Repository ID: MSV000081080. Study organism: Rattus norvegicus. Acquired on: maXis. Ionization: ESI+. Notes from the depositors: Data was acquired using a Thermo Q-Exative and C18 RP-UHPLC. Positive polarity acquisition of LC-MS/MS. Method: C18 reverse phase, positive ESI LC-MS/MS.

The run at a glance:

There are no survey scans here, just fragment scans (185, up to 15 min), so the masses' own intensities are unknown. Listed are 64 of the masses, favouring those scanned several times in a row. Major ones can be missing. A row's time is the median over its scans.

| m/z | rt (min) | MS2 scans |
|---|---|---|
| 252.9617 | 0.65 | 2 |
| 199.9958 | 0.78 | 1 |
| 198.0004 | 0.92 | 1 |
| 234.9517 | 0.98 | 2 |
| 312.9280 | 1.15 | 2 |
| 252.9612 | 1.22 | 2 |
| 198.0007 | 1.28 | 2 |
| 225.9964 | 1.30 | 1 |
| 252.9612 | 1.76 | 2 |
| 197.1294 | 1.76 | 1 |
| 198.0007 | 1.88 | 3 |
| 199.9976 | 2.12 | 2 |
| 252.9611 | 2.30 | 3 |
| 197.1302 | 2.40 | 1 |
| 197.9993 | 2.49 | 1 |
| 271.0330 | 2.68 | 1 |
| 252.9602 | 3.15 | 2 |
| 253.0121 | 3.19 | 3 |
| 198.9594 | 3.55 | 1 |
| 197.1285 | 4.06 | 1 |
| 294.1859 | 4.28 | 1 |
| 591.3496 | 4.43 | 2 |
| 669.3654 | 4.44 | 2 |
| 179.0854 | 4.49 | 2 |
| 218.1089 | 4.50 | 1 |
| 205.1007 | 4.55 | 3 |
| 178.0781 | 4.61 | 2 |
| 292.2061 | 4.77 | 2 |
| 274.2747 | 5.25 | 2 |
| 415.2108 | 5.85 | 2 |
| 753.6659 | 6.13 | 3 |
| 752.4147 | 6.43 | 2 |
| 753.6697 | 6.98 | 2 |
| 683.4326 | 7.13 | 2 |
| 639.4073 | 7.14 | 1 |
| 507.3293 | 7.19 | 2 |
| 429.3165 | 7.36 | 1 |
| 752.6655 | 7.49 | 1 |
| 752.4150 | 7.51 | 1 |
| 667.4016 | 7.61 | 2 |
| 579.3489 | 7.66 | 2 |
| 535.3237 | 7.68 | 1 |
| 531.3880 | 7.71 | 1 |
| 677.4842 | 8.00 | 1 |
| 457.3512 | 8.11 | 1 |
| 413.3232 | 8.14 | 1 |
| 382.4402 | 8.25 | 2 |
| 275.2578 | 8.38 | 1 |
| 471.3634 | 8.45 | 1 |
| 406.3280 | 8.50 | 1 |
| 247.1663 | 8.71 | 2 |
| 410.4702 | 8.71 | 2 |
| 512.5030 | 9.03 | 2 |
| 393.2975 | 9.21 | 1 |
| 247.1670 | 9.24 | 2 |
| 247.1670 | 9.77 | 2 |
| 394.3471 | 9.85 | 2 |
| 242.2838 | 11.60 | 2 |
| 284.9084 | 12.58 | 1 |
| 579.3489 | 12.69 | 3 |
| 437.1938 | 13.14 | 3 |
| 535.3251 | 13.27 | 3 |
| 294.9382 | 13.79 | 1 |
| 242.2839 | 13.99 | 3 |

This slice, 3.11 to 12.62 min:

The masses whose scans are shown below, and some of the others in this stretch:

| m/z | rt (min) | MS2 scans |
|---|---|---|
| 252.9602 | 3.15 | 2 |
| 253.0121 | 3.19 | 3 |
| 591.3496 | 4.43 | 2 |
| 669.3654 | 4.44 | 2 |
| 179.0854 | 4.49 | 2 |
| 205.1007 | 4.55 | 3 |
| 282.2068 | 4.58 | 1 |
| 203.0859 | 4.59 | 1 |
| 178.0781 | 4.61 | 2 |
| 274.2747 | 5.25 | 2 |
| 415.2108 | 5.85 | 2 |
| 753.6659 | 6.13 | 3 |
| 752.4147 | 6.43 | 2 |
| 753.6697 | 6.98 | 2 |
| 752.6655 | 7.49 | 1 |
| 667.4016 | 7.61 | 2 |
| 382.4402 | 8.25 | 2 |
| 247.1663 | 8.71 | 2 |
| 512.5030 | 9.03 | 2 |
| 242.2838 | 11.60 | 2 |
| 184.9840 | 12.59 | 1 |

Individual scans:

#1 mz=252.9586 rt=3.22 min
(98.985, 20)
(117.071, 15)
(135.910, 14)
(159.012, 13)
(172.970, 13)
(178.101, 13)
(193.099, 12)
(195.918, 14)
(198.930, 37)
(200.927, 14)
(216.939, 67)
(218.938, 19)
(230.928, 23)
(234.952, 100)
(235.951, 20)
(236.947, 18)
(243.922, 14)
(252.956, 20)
Likely inorganic or metal-containing ion.

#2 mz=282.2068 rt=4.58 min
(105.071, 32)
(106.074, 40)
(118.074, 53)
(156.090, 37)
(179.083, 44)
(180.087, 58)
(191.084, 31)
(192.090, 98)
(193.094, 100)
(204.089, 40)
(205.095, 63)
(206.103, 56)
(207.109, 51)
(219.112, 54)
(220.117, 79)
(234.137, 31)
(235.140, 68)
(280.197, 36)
Tentative composition C16H28NO3+. Some main peaks are unassigned, so the spectrum may be mixed.

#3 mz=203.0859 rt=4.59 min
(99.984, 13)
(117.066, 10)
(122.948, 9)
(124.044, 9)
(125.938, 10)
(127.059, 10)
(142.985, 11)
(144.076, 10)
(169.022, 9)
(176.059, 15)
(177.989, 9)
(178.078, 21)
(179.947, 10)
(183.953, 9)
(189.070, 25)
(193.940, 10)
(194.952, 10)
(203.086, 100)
Tentative composition C16H11+.

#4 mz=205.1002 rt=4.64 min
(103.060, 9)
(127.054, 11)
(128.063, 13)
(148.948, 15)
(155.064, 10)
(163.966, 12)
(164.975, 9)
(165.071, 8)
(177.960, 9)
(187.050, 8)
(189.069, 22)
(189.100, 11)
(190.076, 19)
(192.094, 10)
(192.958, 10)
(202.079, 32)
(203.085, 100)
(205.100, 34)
Neutral losses: C6H6 to 127.054. By mass alone: 127.054 C10H7+. No formula scored well. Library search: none.

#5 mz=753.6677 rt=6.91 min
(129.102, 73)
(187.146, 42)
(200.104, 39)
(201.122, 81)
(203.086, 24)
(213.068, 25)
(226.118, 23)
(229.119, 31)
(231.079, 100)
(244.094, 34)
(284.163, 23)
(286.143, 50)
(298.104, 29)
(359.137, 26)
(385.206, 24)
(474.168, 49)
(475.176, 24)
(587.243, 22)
No formula scored well. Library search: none.

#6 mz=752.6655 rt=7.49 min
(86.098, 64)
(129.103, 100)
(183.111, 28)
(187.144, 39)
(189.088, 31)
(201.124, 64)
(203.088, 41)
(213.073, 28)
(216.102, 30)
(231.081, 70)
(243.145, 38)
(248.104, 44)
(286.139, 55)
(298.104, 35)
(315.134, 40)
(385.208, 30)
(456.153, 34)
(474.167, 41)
By mass alone: 129.103 C6H13N2O+. No formula scored well. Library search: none.

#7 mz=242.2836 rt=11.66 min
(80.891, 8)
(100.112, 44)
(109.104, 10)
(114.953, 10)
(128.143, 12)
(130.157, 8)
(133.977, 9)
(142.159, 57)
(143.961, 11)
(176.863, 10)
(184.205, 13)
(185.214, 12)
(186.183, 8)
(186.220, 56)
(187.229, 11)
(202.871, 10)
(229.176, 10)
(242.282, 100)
Neutral losses: C4H8 to 186.220. By mass alone: 142.159 C9H20N+, 128.143 C8H18N+, 100.112 C6H14N+. No formula scored well. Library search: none.

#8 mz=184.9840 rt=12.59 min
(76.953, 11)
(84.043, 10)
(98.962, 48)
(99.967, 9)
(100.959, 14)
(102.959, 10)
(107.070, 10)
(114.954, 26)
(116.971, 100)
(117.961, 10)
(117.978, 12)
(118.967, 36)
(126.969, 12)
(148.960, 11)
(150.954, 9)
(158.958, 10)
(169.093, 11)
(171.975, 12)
Likely inorganic or metal-containing ion.

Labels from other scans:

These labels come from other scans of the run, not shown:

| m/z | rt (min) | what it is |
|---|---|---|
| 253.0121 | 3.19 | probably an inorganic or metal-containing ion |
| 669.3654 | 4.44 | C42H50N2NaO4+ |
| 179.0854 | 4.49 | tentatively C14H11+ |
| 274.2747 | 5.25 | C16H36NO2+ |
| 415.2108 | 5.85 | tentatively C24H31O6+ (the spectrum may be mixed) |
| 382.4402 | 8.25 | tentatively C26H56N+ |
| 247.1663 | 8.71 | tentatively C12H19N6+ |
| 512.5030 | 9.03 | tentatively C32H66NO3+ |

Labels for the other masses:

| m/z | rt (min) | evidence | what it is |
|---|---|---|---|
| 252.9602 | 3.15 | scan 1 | probably an inorganic or metal-containing ion |
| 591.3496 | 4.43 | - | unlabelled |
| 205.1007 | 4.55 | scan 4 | unlabelled |
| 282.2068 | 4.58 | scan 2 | tentatively C16H28NO3+ (the spectrum may be mixed) |
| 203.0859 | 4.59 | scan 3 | tentatively C16H11+ |
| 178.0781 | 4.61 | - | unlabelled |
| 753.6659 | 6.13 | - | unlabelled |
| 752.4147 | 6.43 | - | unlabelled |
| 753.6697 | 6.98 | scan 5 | unlabelled |
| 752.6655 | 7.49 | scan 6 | unlabelled |
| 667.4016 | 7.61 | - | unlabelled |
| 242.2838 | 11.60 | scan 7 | unlabelled |
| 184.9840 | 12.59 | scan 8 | probably an inorganic or metal-containing ion |